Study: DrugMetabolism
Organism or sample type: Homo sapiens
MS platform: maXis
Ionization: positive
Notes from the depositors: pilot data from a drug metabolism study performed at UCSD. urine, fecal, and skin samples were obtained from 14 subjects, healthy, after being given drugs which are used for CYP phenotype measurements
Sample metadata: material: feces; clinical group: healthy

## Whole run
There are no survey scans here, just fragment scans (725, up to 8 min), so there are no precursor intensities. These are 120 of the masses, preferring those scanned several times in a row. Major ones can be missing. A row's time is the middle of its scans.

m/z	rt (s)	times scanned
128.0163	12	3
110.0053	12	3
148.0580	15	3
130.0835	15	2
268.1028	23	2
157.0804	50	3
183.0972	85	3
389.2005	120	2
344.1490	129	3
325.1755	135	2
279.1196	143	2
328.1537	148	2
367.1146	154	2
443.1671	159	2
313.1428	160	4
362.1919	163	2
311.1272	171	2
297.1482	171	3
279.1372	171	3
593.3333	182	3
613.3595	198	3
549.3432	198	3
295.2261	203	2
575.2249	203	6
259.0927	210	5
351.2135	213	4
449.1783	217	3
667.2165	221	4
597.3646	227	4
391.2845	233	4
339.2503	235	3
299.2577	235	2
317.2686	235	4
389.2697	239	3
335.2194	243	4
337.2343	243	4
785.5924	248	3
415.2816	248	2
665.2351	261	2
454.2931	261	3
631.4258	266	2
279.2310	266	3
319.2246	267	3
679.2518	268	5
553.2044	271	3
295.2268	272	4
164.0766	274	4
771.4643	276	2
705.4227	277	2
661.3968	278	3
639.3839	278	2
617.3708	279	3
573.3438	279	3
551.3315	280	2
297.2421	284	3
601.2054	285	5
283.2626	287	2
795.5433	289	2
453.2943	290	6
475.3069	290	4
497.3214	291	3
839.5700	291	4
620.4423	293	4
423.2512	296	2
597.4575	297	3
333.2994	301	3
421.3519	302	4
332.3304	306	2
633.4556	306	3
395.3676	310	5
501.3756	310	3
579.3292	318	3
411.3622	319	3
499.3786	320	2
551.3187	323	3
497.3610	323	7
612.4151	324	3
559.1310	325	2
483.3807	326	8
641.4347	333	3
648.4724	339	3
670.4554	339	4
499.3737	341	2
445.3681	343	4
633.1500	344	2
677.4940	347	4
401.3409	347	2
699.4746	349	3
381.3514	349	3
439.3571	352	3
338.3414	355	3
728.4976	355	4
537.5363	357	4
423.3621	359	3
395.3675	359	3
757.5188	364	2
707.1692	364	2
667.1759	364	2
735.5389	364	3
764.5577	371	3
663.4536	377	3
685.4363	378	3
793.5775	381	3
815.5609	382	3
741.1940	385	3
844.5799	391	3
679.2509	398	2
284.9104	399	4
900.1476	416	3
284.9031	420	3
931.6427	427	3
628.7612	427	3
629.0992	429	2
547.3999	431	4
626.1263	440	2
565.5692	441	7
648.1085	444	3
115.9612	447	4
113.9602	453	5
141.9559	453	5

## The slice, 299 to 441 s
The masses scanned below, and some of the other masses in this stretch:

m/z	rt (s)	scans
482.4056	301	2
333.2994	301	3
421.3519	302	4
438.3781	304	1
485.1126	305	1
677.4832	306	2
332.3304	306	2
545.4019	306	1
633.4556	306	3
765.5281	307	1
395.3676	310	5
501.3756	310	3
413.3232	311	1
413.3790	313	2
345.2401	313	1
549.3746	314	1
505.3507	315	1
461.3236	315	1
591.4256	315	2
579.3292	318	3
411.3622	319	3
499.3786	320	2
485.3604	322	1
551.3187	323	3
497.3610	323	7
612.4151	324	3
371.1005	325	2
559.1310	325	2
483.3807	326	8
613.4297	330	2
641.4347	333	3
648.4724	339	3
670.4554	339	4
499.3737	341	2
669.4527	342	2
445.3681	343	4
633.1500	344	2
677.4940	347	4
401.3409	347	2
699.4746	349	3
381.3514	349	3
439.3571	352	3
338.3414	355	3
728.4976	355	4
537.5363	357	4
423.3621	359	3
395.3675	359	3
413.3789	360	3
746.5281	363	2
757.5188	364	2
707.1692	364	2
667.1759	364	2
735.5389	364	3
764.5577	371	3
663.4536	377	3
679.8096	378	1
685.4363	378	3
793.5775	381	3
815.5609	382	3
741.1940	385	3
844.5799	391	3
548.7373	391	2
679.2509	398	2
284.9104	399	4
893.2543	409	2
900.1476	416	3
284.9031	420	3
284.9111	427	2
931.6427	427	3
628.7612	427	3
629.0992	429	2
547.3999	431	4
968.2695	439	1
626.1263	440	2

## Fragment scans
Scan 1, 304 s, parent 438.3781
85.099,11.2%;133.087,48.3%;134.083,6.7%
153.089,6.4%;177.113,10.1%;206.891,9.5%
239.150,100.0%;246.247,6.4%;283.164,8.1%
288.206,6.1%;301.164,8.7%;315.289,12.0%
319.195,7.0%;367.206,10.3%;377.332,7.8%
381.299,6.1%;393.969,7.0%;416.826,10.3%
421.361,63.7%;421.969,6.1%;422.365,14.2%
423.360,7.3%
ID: Ion formula probably C23H52NO6+. This scan alone may not settle the call. (p = 0.76).
Peak assignments: 85.099: C6H13+; 153.089: C9H13O2+; 239.150: C10H23O6+

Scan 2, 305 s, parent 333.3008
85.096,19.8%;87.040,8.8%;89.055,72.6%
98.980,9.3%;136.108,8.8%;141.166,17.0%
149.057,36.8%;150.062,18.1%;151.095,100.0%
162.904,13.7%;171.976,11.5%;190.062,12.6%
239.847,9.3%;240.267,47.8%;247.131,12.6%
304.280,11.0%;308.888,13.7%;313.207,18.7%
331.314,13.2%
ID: Ion formula probably C19H41O4+. This scan alone may not settle the call.

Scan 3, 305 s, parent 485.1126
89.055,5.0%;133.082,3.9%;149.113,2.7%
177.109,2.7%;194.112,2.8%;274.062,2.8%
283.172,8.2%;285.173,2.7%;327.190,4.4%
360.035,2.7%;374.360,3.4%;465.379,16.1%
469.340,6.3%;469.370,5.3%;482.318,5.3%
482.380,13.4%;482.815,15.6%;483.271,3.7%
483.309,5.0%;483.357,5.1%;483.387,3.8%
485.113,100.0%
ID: Ion formula probably C23H21F3N2NaO3S+. This ion alone may not settle the call.

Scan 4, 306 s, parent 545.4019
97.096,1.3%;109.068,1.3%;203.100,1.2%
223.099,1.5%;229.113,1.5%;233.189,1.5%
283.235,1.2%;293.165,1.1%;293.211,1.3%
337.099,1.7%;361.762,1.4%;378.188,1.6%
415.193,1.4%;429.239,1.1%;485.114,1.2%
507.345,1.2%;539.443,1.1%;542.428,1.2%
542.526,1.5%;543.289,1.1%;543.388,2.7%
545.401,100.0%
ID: Ion formula probably C28H58NaO8+. This ion alone may not settle the call.

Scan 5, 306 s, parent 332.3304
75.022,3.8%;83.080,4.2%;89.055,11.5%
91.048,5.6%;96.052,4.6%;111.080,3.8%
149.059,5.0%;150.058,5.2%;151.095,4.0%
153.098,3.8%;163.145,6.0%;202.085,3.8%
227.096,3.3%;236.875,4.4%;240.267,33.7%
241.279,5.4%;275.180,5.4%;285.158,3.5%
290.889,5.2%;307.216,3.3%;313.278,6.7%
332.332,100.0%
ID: [M]+ of C23H42N; probably Benzyl-dimethyl-tetradecylammonium, CCCCCCCCCCCCCC[N+](C)(C)Cc1ccccc1 or a near isomer.

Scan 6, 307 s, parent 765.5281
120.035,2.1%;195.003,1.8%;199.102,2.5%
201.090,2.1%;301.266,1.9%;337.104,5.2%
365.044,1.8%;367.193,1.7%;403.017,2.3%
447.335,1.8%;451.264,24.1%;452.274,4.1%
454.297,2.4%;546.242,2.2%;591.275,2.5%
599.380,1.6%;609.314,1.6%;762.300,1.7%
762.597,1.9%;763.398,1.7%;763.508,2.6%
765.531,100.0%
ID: Ion formula probably C38H78NaO13+. This ion alone may not settle the call.

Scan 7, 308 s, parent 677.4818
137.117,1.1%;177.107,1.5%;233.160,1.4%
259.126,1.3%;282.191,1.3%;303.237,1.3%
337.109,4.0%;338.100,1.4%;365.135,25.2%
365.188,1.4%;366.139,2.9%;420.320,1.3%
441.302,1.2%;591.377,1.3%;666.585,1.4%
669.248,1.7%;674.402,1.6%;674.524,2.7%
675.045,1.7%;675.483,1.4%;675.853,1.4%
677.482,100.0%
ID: Ion formula probably C34H70NaO11+. This ion alone may not settle the call.

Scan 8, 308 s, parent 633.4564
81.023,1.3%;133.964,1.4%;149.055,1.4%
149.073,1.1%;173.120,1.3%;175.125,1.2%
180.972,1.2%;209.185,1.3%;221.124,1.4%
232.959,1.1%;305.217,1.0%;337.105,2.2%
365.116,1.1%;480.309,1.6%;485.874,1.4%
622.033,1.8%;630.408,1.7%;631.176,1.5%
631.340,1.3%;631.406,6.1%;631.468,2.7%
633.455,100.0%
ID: Ion formula probably C32H66NaO10+. This ion alone may not settle the call.

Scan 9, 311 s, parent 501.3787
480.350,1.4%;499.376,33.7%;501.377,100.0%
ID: Ion formula probably C26H54NaO7+. This ion alone may not settle the call.

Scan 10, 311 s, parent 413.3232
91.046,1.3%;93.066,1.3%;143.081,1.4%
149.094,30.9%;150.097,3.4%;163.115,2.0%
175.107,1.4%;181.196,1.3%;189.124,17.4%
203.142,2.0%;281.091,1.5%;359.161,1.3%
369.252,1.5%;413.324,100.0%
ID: No confident match or formula.

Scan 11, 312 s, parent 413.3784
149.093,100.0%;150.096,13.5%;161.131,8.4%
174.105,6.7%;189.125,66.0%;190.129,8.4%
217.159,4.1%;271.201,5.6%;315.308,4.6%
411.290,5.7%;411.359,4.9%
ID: Ion formula probably C29H49O+. This ion alone may not settle the call.

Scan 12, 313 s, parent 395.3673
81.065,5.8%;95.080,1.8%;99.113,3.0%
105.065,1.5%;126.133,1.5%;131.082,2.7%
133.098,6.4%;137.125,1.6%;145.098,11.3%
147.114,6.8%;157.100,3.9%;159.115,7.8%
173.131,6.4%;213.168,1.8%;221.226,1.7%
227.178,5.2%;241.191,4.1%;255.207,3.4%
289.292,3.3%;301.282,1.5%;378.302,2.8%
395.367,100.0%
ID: Ion formula probably C29H47+.

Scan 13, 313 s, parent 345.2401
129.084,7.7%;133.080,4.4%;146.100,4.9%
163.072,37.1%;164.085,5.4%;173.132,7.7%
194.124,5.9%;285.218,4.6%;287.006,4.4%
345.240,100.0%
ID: C20H34NaO3+; most likely C20H34O3 as [M+Na]+. No structure assigned. This ion alone may not settle the call. (p = 0.72).
Peak assignments: 163.072: C8H12NaO2+; 173.132: C13H17+; 285.218: C18H30NaO+ (C2H4O2 lost); 345.240: C20H34NaO3+ (precursor)

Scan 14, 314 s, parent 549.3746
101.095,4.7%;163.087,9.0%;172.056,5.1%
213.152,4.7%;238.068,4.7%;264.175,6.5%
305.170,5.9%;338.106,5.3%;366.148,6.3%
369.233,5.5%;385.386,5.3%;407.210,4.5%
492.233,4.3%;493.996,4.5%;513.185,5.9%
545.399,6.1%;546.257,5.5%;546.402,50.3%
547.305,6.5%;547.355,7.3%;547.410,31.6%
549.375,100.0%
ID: Ion formula probably C32H53O7+. This scan alone may not settle the call.

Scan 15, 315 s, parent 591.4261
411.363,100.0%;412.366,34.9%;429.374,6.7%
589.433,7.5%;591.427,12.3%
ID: C35H59O7+; most likely C35H58O7 as [M+H]+. No structure assigned. (p = 0.95).
Ranked candidates for C35H58O7 [M+H]+: CCC(CCC(C)C1CCC2C3C(=O)C=C4CC(OC5OC(CO)C(O)C(O)C5O)CCC4(C)C3CCC12C)C(C)C, p=0.47; not listed, p=0.53
Peak assignments: 411.363: C29H47O+; 429.374: C29H49O2+; 591.427: C35H59O7+ (precursor)

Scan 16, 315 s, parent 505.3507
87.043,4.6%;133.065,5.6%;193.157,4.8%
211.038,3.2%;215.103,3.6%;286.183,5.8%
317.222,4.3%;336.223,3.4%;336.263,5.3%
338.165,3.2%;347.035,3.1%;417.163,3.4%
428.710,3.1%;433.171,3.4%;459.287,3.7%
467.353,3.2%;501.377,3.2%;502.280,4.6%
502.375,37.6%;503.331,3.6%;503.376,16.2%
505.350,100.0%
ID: Ion formula probably C28H50NaO6+. This ion alone may not settle the call.

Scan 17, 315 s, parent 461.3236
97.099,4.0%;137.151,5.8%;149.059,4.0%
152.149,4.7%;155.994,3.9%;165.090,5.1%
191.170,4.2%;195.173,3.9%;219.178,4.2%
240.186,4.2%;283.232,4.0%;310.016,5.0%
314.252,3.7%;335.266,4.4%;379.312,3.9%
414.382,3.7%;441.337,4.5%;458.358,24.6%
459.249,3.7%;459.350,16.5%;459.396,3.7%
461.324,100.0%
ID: Ion formula probably C28H45O5+. This scan alone may not settle the call.

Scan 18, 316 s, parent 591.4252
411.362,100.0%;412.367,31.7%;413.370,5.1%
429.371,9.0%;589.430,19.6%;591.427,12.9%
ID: C35H59O7+; most likely C35H58O7 as [M+H]+. No structure assigned. (p = 0.95).
Ranked candidates for C35H58O7 [M+H]+: CCC(CCC(C)C1CCC2C3C(=O)C=C4CC(OC5OC(CO)C(O)C(O)C5O)CCC4(C)C3CCC12C)C(C)C, p=0.47; not listed, p=0.53
Peak assignments: 411.362: C29H47O+; 429.371: C29H49O2+; 591.427: C35H59O7+ (precursor)

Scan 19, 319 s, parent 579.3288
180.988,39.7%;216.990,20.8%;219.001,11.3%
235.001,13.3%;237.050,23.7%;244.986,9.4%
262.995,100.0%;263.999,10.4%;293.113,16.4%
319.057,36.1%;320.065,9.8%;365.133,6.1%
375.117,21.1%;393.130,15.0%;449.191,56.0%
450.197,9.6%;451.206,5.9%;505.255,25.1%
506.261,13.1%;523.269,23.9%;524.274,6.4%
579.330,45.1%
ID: Ion formula probably C28H52O10P+. This ion alone may not settle the call. (p = 0.81).
Peak assignments: 180.988: C4H6O6P+; 216.990: C7H6O6P+; 237.050: C8H14O6P+; 244.986: C8H6O7P+; 365.133: C15H26O8P+; 393.130: C16H26O9P+; 449.191: C20H34O9P+; 451.206: C20H36O9P+; 505.255: C24H42O9P+ (C4H10O lost); 523.269: C24H44O10P+ (C4H8 lost); 579.330: C28H52O10P+ (precursor)

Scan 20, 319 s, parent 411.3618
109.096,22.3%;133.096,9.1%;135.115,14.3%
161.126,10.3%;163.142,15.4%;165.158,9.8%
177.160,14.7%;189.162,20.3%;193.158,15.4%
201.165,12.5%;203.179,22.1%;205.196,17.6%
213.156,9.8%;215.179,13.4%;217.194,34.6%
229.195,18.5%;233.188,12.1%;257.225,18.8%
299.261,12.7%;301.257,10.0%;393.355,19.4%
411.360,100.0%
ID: The ion is C29H47O+. (p = 0.93).
Ranked candidates for C29H46O [M+H]+: Stigmasta-7,22E,25-trien-3beta-ol, C=C(C)C(C=CC(C)C1CCC2C3=CCC4CC(O)CCC4(C)C3CCC21C)CC, p=0.08; 22-Dehydroclerosterol, C=C(C)C(C=CC(C)C1CCC2C3CC=C4CC(O)CCC4(C)C3CCC12C)CC, p=0.06; not listed, p=0.86
Peak assignments: 135.115: C10H15+; 189.162: C14H21+; 193.158: C13H21O+; 203.179: C15H23+; 205.196: C15H25+; 215.179: C16H23+; 217.194: C16H25+; 229.195: C17H25+; 233.188: C16H25O+; 257.225: C19H29+; 411.360: C29H47O+ (precursor)

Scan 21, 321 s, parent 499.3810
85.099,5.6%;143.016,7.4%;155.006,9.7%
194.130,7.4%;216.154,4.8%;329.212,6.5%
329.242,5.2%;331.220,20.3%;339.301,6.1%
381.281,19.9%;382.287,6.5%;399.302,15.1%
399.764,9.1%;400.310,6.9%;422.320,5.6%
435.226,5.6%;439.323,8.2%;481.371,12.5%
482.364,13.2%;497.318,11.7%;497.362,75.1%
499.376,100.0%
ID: Ion formula probably C32H51O4+. This scan alone may not settle the call.

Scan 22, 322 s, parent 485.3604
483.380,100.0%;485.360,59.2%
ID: Ion formula probably C29H50NaO4+. This ion alone may not settle the call. Some main peaks are unassigned, so the spectrum may be mixed.

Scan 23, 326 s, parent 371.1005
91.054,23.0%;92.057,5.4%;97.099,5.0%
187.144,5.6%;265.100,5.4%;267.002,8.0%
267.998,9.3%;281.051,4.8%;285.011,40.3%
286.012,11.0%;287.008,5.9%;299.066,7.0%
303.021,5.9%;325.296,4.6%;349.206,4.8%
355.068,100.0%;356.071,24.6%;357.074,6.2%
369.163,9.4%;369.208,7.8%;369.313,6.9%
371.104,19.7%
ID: Likely siloxane background ion. (p = 0.95)

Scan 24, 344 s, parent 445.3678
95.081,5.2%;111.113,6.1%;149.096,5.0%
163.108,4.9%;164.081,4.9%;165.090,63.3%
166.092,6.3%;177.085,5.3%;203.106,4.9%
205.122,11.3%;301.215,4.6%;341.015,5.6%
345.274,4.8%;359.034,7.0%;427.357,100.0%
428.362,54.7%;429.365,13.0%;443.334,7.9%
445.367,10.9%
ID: The ion is C29H49O3+. (p = 1.00). Class: Prenol lipids.
Peak assignments: 149.096: C10H13O+; 165.090: C10H13O2+; 203.106: C13H15O2+; 205.122: C13H17O2+; 301.215: C20H29O2+; 345.274: C23H37O2+; 427.357: C29H47O2+ (H2O lost); 445.367: C29H49O3+ (precursor)

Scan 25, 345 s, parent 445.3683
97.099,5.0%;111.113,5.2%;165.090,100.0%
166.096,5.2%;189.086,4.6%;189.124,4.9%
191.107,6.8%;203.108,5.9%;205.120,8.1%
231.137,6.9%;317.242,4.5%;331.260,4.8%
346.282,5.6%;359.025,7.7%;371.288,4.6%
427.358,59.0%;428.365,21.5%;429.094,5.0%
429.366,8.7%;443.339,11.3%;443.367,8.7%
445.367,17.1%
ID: The ion is C29H49O3+. (p = 1.00). Class: Prenol lipids.
Peak assignments: 97.099: C7H13+; 165.090: C10H13O2+; 191.107: C12H15O2+; 205.120: C13H17O2+; 231.137: C15H19O2+; 331.260: C22H35O2+; 427.358: C29H47O2+ (H2O lost); 445.367: C29H49O3+ (precursor)

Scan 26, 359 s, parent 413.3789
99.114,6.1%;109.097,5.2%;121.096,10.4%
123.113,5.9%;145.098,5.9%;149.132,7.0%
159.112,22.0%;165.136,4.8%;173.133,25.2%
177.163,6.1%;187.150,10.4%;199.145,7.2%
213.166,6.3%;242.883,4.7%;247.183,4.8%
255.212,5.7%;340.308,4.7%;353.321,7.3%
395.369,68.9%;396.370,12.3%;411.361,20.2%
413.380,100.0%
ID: The ion is C29H49O+. (p = 0.91).
Ranked candidates for C29H48O [M+H]+: CC(C)CCCC(C)C1CCC2C3=CC=C4CCC(O)CCC4(C)C(CCC21C)C3, p=0.08; CC(C)C(C)CCC(C)C1CCC2(C)C3CCC45CC(O)CCC4(C5)C3=CCC12C, p=0.05; CC(C)CCCC(C)C1CCC2(C)C3=CCC4C(C)C(O)CCC4(C)C3=CCC12C, p=0.05; CC(C)C(C)CCC(C)C1CCC2C3=CC=C4C(C)C(O)CCC4(C)C3CCC21C, p=0.05; not listed, p=0.77
Peak assignments: 149.132: C11H17+; 173.133: C13H17+; 177.163: C13H21+; 255.212: C19H27+; 353.321: C26H41+ (C3H8O lost); 395.369: C29H47+ (H2O lost); 413.380: C29H49O+ (precursor)

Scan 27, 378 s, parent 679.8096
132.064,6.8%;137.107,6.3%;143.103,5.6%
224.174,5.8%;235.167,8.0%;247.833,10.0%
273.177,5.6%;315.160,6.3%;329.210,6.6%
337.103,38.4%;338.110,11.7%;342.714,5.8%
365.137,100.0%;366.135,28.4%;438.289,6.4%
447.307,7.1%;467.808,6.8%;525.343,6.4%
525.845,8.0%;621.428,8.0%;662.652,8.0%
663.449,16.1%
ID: Small ions: 137.107 C8H13N2+, 132.064 C5H10NO3+.

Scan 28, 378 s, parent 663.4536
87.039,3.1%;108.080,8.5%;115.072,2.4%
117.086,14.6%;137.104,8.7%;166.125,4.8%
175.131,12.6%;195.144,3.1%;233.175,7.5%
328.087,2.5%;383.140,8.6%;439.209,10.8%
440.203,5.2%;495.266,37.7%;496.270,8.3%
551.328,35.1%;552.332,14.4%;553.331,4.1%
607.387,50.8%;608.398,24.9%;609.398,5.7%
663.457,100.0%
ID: Formula C42H63O4P, ion [M+H]+. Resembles Tris(2,4-di-tert-butylphenyl)phosphate (CC(C)(C)c1ccc(OP(=O)(Oc2ccc(C(C)(C)C)cc2C(C)(C)C)Oc2ccc(C(C)(C)C)cc2C(C)(C)C)c(C(C)(C)C)c1) but not peak for peak; possibly an isomer. Class: Organic phosphoric acids and derivatives.
Peak assignments: 383.140: C22H24O4P+; 495.266: C30H40O4P+; 551.328: C34H48O4P+; 607.387: C38H56O4P+ (C4H8 lost); 609.398: C38H58O4P+ (C4H6 lost); 663.457: C42H64O4P+ (precursor)

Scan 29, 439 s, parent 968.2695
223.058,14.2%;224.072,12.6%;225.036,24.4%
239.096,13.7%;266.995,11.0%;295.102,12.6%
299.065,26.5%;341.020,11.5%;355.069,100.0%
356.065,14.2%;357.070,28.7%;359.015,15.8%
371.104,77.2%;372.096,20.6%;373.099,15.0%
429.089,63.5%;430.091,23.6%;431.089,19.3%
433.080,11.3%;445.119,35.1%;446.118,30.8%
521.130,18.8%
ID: Likely siloxane background ion. This scan alone may not settle the call. (p = 0.93)

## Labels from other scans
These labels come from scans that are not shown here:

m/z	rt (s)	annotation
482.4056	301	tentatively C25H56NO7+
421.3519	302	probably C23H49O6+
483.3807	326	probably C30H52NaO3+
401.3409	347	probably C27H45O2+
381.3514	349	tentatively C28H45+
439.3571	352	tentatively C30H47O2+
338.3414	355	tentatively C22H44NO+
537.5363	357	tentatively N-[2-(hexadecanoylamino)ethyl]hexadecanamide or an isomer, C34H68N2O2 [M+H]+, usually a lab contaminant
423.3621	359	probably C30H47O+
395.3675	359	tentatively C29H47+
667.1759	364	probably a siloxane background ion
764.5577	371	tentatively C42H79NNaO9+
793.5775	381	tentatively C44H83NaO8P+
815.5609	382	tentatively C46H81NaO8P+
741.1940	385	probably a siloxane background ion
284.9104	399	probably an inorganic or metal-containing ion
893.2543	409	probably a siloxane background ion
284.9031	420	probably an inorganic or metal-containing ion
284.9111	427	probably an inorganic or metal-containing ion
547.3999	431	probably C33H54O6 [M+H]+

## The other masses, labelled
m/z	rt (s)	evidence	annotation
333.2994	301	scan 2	tentatively C19H41O4+
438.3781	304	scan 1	tentatively C23H52NO6+
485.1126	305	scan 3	tentatively C23H21F3N2NaO3S+
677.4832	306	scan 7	tentatively C34H70NaO11+
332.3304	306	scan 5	likely Benzyl-dimethyl-tetradecylammonium or an isomer, C23H42N [M]+, usually a lab contaminant
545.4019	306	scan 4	tentatively C28H58NaO8+
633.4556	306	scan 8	tentatively C32H66NaO10+
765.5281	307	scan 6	tentatively C38H78NaO13+
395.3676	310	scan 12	tentatively C29H47+
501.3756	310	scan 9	tentatively C26H54NaO7+
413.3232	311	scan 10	unlabelled
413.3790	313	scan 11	tentatively C29H49O+
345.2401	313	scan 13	probably C20H34O3 [M+Na]+
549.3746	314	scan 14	tentatively C32H53O7+
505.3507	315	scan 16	tentatively C28H50NaO6+
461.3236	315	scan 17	tentatively C28H45O5+
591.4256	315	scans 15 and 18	probably C35H58O7 [M+H]+
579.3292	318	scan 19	tentatively C28H52O10P+
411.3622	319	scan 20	C29H47O+
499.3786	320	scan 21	tentatively C32H51O4+
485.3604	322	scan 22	tentatively C29H50NaO4+ (the spectrum may be mixed)
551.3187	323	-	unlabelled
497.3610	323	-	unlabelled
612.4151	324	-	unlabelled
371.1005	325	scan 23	probably a siloxane background ion
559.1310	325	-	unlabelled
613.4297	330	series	probably an ethoxylated polymer, in a series with steps of C2H4O
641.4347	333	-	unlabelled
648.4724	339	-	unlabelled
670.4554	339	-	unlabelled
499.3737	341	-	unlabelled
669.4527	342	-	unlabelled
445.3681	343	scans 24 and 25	C29H49O3+
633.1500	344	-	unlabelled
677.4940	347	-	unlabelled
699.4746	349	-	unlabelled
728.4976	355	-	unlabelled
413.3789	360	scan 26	C29H49O+
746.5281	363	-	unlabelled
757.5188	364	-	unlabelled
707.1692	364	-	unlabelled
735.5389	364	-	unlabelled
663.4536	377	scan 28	tentatively Tris(2,4-di-tert-butylphenyl)phosphate or an isomer, C42H63O4P [M+H]+, usually a lab contaminant
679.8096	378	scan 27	unlabelled
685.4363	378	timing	probably [M+Na]+ of the molecule that gives 663.4536 (tentatively Tris(2,4-di-tert-butylphenyl)phosphate or an isomer), usually a lab contaminant
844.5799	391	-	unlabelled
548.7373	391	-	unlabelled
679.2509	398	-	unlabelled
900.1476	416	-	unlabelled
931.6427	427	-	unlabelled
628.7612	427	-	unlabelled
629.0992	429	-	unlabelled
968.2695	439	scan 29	probably a siloxane background ion
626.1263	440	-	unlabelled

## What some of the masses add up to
- At 377 s, 2 masses probably come from one molecule, tentatively Tris(2,4-di-tert-butylphenyl)phosphate or an isomer (C42H63O4P), usually a lab contaminant: 663.4536 [M+H]+ and 685.4363 [M+Na]+.